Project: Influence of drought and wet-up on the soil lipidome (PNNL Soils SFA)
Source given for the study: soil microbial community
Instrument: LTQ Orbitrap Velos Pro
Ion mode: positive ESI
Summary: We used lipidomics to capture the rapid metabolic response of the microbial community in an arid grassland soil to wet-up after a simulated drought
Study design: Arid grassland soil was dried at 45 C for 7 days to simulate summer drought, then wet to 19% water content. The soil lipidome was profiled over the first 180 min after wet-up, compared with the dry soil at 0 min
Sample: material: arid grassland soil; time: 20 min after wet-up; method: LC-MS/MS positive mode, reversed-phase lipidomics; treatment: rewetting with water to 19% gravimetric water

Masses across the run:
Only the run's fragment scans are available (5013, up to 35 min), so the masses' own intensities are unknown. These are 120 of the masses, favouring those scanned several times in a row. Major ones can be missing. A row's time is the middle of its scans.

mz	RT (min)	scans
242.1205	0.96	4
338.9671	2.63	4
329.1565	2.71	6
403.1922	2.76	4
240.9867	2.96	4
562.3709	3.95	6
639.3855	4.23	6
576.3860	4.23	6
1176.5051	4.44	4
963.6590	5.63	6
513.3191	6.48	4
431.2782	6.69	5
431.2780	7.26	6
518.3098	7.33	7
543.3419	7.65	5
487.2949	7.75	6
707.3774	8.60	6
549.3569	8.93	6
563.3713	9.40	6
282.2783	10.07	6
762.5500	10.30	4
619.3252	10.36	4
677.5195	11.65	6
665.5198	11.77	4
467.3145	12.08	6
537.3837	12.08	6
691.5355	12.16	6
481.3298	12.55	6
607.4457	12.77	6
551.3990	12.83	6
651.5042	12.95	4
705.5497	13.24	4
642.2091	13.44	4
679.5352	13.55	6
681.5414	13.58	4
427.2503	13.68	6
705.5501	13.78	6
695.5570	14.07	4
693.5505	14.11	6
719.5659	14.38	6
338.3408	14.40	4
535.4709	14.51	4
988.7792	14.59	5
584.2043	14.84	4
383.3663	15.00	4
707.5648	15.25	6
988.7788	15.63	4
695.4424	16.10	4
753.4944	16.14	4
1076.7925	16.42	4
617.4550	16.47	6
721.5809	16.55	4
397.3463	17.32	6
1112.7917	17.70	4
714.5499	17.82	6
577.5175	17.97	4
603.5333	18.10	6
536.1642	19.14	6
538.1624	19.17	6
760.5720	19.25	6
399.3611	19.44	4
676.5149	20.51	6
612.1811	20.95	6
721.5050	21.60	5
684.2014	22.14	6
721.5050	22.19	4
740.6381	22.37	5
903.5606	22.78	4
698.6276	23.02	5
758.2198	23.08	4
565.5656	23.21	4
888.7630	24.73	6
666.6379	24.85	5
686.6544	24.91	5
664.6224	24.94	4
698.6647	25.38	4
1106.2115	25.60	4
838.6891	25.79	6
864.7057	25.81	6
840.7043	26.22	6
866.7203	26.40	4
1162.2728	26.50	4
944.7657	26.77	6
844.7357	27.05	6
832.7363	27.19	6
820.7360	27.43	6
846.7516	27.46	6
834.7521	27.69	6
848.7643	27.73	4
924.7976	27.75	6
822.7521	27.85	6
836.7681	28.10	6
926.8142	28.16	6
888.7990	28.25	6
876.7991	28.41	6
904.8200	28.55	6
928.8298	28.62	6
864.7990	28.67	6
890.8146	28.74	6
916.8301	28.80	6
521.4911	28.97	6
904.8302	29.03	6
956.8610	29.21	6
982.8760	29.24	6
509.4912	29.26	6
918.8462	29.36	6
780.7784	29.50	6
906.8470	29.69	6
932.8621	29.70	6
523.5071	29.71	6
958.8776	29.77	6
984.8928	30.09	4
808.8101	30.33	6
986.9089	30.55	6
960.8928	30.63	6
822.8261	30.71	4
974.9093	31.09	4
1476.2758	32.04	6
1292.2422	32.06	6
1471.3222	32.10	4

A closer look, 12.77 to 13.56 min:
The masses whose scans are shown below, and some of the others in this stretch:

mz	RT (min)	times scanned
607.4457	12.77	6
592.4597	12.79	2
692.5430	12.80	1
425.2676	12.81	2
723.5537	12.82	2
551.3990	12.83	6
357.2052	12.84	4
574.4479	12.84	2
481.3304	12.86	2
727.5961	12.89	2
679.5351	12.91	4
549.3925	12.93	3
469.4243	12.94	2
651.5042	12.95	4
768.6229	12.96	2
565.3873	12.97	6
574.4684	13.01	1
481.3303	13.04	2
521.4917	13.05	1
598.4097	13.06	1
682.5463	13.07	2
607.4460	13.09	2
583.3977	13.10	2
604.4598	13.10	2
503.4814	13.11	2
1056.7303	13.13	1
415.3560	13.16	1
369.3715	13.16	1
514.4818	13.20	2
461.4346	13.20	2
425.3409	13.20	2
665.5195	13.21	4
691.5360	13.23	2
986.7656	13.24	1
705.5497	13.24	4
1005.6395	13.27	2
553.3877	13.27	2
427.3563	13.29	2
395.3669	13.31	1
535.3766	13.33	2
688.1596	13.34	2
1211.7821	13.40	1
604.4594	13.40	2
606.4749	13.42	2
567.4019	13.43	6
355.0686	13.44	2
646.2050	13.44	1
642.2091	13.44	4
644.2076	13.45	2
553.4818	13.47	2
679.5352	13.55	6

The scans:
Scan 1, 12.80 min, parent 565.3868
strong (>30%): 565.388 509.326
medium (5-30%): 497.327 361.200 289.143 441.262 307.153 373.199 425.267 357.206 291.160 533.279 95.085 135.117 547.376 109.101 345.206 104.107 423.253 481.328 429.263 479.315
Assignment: Tentative composition C36H53O5+. Confidence 0.77.
Peaks:
95.085 = C7H11+
109.101 = C8H13+
135.117 = C10H15+
289.143 = C17H21O4+
291.160 = C17H23O4+
307.153 = C17H23O5+
345.206 = C21H29O4+
357.206 = C22H29O4+
361.200 = C21H29O5+
373.199 = C22H29O5+ (loss of C14H24)
423.253 = C27H35O4+ (loss of C9H18O)
425.267 = C27H37O4+ (loss of C9H16O)
429.263 = C26H37O5+ (loss of C10H16)
441.262 = C27H37O5+ (loss of C9H16)
479.315 = C31H43O4+ (loss of C5H10O)
481.328 = C31H45O4+ (loss of C5H8O)
497.327 = C31H45O5+ (loss of C5H8)
509.326 = C32H45O5+ (loss of C4H8)
547.376 = C36H51O4+ (loss of H2O)
565.388 = C36H53O5+ precursor

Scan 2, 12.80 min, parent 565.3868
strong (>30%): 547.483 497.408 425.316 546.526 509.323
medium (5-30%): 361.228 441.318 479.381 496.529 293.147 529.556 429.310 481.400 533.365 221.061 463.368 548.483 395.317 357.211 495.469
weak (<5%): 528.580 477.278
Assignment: Tentative composition C36H53O5+. This scan alone may not settle the call. Much of the strong signal is not assigned to this ion.

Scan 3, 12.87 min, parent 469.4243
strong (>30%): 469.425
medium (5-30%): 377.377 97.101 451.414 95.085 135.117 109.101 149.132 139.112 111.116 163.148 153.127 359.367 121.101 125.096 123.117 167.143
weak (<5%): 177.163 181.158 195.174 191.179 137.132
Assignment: A weak lead: MG 26:1, C29H56O4, [M+H]+. Confidence 0.61.
Peaks:
95.085 = C7H11+
97.101 = C7H13+
109.101 = C8H13+
111.116 = C8H15+
121.101 = C9H13+
123.117 = C9H15+
125.096 = C8H13O+
135.117 = C10H15+
137.132 = C10H17+
139.112 = C9H15O+
149.132 = C11H17+
153.127 = C10H17O+
163.148 = C12H19+
167.143 = C11H19O+
177.163 = C13H21+
181.158 = C12H21O+
191.179 = C14H23+
195.174 = C13H23O+
359.367 = C26H47+
377.377 = C26H49O+ (loss of C3H8O3)
451.414 = C29H55O3+ (loss of H2O)
469.425 = C29H57O4+ precursor

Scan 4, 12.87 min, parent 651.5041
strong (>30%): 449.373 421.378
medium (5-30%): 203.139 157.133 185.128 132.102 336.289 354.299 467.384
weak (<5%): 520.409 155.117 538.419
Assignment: Low-mass fragments fit 157.133 C8H17N2O+, 132.102 C6H14NO2+. Candidate ion formulas, none certain: C36H67N4O6+, score 0.09. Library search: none.

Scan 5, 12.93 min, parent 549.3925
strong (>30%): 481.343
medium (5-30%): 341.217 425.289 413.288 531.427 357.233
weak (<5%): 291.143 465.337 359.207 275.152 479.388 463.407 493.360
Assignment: Tentative composition C36H53O4+. This scan alone may not settle the call.

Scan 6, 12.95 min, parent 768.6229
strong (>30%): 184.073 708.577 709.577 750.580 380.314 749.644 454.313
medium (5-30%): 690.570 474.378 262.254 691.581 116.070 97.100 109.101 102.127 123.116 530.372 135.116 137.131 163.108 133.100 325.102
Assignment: A weak lead: PE O-40:2, C45H88NO7P, [M+H-H2O]+. This scan alone may not settle the call. Confidence 0.69.
Peaks:
97.100 = C7H13+
102.127 = C6H16N+
109.101 = C8H13+
116.070 = C5H10NO2+
123.116 = C9H15+
133.100 = C10H13+
135.116 = C10H15+
184.073 = C5H15NO4P+
380.314 = C23H42NO3+
690.570 = C43H79O4P+•
708.577 = C43H81O5P+•
709.577 = C42H80NO5P+•

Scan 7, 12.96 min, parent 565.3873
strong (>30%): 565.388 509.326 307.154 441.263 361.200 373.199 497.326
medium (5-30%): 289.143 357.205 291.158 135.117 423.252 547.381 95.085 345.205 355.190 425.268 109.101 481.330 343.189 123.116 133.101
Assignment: Likely formula C36H52O5 ([M+H]+, ion C36H53O5+). Confidence 0.73. Class: Prenol lipids.
Peaks:
95.085 = C7H11+
109.101 = C8H13+
123.116 = C9H15+
133.101 = C10H13+
135.117 = C10H15+
289.143 = C17H21O4+
291.158 = C17H23O4+
307.154 = C17H23O5+
343.189 = C21H27O4+
345.205 = C21H29O4+
355.190 = C22H27O4+
357.205 = C22H29O4+
361.200 = C21H29O5+
373.199 = C22H29O5+ (loss of C14H24)
423.252 = C27H35O4+ (loss of C9H18O)
425.268 = C27H37O4+ (loss of C9H16O)
441.263 = C27H37O5+ (loss of C9H16)
481.330 = C31H45O4+ (loss of C5H8O)
497.326 = C31H45O5+ (loss of C5H8)
509.326 = C32H45O5+ (loss of C4H8)
565.388 = C36H53O5+ precursor

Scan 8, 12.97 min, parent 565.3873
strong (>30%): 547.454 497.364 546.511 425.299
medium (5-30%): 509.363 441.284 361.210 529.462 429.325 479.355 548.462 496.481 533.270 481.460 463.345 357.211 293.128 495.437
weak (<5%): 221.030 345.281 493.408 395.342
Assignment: Composition C36H53O5+; not identified further. This scan alone may not settle the call. Much of the strong signal is not assigned to this ion.

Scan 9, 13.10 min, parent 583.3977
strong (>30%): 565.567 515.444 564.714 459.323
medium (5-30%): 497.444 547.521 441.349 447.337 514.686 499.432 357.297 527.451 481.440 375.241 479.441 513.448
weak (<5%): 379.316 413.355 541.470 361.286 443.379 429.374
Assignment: Composition C36H55O6+; not identified further. This scan alone may not settle the call. Much of the strong signal is not assigned to this ion.

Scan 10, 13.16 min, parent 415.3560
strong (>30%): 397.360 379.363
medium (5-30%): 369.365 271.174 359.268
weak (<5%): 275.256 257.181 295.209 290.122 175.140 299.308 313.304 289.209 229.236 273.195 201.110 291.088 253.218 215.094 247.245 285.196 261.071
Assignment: Tentative composition C28H47O2+. This scan alone may not settle the call. Much of the strong signal is not assigned to this ion.

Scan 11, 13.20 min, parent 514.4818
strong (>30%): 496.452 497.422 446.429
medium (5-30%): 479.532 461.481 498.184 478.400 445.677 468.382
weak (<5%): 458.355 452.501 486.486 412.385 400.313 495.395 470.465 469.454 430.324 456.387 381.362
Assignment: Tentative composition C31H64NO4+. This scan alone may not settle the call.

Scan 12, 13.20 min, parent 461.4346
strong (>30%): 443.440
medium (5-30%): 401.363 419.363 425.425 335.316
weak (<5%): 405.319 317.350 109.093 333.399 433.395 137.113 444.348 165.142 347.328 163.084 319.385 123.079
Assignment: Tentative composition C31H57O2+. This scan alone may not settle the call. Much of the strong signal is not assigned to this ion.

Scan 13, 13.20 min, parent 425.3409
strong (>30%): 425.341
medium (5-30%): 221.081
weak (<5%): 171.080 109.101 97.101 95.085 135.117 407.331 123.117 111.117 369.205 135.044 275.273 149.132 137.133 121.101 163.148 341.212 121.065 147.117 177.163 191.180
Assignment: Likely formula C29H44O2 ([M+H]+, ion C29H45O2+). Confidence 0.71.
Peaks:
95.085 = C7H11+
97.101 = C7H13+
109.101 = C8H13+
111.117 = C8H15+
121.065 = C8H9O+
121.101 = C9H13+
123.117 = C9H15+
135.044 = C8H7O2+
135.117 = C10H15+
137.133 = C10H17+
147.117 = C11H15+
149.132 = C11H17+
163.148 = C12H19+
171.080 = C12H11O+
177.163 = C13H21+
191.180 = C14H23+
275.273 = C20H35+ (loss of C9H10O2)
407.331 = C29H43O+ (loss of H2O)
425.341 = C29H45O2+ precursor

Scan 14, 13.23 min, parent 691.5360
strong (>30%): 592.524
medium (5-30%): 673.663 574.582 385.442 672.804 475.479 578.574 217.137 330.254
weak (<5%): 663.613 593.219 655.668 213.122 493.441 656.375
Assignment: Likely inorganic or metal-containing ion. Confidence 0.65.

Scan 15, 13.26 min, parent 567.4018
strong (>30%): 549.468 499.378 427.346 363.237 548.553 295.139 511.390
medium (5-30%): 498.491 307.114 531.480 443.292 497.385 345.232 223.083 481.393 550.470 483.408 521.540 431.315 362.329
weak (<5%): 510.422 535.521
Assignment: Composition C36H55O5+; not identified further. This scan alone may not settle the call. Much of the strong signal is not assigned to this ion.

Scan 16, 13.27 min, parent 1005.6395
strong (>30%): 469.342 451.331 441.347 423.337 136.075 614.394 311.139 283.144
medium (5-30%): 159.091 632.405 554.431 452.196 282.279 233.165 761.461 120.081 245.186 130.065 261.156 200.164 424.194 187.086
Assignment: Low-mass fragments fit 159.091 C10H11N2+, 136.075 C8H10NO+, 130.065 C9H8N+, 120.081 C8H10N+. Often a marker: 159.091 (tryptophan immonium), 136.075 (tyrosine immonium); isomers are possible. No formula scored well. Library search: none.

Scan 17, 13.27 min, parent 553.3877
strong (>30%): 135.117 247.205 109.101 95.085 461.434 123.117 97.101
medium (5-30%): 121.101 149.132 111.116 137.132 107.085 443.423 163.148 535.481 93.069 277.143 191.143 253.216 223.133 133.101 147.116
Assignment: Likely formula C35H52O5 ([M+H]+, ion C35H53O5+). Confidence 0.76.
Peaks:
93.069 = C7H9+
95.085 = C7H11+
97.101 = C7H13+
107.085 = C8H11+
109.101 = C8H13+
111.116 = C8H15+
121.101 = C9H13+
123.117 = C9H15+
133.101 = C10H13+
135.117 = C10H15+
137.132 = C10H17+
147.116 = C11H15+
149.132 = C11H17+
163.148 = C12H19+
191.143 = C13H19O+
223.133 = C13H19O3+
247.205 = C17H27O+
253.216 = C16H29O2+
277.143 = C16H21O4+

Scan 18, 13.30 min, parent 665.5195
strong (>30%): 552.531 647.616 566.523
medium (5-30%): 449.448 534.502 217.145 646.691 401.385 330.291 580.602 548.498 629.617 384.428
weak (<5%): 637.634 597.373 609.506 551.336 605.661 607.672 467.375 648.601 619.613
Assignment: Likely inorganic or metal-containing ion. Confidence 0.65.

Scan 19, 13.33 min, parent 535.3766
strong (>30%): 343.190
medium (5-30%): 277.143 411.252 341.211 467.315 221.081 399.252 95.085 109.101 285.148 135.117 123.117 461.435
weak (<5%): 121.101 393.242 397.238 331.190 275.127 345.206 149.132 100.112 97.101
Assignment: Tentative composition C35H51O4+. Confidence 0.76. Class: Prenol lipids.
Peaks:
95.085 = C7H11+
109.101 = C8H13+
121.101 = C9H13+
123.117 = C9H15+
135.117 = C10H15+
221.081 = C12H13O4+
275.127 = C16H19O4+
277.143 = C16H21O4+
285.148 = C18H21O3+
331.190 = C20H27O4+
341.211 = C22H29O3+ (loss of C13H22O)
343.190 = C21H27O4+ (loss of C14H24)
393.242 = C26H33O3+ (loss of C9H18O)
397.238 = C25H33O4+ (loss of C10H18)
399.252 = C25H35O4+ (loss of C10H16)
411.252 = C26H35O4+ (loss of C9H16)
467.315 = C30H43O4+ (loss of C5H8)

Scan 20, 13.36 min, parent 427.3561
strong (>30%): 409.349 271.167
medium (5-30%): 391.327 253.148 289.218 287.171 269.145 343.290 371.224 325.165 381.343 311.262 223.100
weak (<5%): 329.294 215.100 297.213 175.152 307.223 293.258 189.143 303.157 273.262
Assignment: Tentative composition C29H47O2+.

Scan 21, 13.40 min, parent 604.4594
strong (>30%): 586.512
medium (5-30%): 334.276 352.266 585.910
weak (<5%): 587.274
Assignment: Composition C33H66NO6S+; not identified further. This scan alone may not settle the call. Much of the strong signal is not assigned to this ion.

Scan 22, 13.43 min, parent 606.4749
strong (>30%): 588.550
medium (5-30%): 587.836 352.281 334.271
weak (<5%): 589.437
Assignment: Composition C33H68NO6S+; not identified further. This scan alone may not settle the call. Much of the strong signal is not assigned to this ion.

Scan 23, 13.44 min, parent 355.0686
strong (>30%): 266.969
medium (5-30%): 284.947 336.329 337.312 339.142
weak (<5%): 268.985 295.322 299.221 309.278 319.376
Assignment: Likely siloxane background ion. This scan alone may not settle the call. Confidence 0.93.

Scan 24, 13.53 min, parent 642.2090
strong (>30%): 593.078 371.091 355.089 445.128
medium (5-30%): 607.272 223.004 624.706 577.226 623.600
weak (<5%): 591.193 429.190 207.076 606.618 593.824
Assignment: Likely siloxane background ion. This scan alone may not settle the call. Confidence 0.93.

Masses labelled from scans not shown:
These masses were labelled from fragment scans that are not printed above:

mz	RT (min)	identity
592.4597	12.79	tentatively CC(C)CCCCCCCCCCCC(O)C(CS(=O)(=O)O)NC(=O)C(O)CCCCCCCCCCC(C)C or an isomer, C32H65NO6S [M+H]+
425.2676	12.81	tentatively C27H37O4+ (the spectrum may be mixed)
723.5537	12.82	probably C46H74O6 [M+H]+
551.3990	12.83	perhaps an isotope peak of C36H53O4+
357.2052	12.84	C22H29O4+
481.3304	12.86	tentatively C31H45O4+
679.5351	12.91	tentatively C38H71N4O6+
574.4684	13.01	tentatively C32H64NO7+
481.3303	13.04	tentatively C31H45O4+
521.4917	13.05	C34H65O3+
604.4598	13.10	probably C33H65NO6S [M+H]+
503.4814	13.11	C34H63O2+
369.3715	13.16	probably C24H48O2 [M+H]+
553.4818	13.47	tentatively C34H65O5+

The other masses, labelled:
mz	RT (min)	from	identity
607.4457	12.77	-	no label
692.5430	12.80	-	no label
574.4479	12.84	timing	probably [M+H-H2O]+ of the molecule that gives 592.4597 (C32H65NO6S)
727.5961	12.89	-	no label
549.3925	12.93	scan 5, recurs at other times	tentatively C36H53O4+ (perhaps background, or a peak's tail)
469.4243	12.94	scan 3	tentatively MG 26:1, C29H56O4 [M+H]+
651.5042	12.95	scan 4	no label
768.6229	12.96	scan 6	tentatively PE O-40:2, C45H88NO7P [M+H-H2O]+
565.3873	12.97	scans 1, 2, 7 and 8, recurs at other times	probably C36H52O5 [M+H]+ (perhaps background, or a peak's tail)
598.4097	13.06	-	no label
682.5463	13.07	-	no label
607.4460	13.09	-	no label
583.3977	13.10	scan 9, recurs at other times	probably C36H55O6+ (the spectrum may be mixed) (perhaps background, or a peak's tail)
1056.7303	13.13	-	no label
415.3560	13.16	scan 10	tentatively C28H47O2+ (the spectrum may be mixed)
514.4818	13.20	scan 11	tentatively C31H64NO4+
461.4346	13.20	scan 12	tentatively C31H57O2+ (the spectrum may be mixed)
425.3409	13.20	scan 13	probably C29H44O2 [M+H]+
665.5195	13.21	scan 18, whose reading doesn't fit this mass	no label
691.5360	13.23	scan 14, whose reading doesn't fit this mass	no label
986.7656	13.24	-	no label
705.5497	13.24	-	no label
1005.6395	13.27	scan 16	no label
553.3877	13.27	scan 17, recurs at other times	probably C35H52O5 [M+H]+ (perhaps background, or a peak's tail)
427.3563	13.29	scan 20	tentatively C29H47O2+
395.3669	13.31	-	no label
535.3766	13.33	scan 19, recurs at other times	tentatively C35H51O4+ (perhaps background, or a peak's tail)
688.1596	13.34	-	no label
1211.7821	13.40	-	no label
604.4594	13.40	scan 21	probably C33H66NO6S+ (the spectrum may be mixed)
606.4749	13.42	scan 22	probably C33H68NO6S+ (the spectrum may be mixed)
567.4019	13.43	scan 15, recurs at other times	probably C36H55O5+ (the spectrum may be mixed) (perhaps background, or a peak's tail)
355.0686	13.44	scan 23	probably a siloxane background ion
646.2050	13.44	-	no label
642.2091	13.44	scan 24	probably a siloxane background ion
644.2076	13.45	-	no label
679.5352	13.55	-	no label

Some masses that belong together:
- At 12.79 min, 2 masses probably come from one molecule, tentatively CC(C)CCCCCCCCCCCC(O)C(CS(=O)(=O)O)NC(=O)C(O)CCCCCCCCCCC(C)C or an isomer (C32H65NO6S): 592.4597 [M+H]+ and 574.4479 [M+H-H2O]+.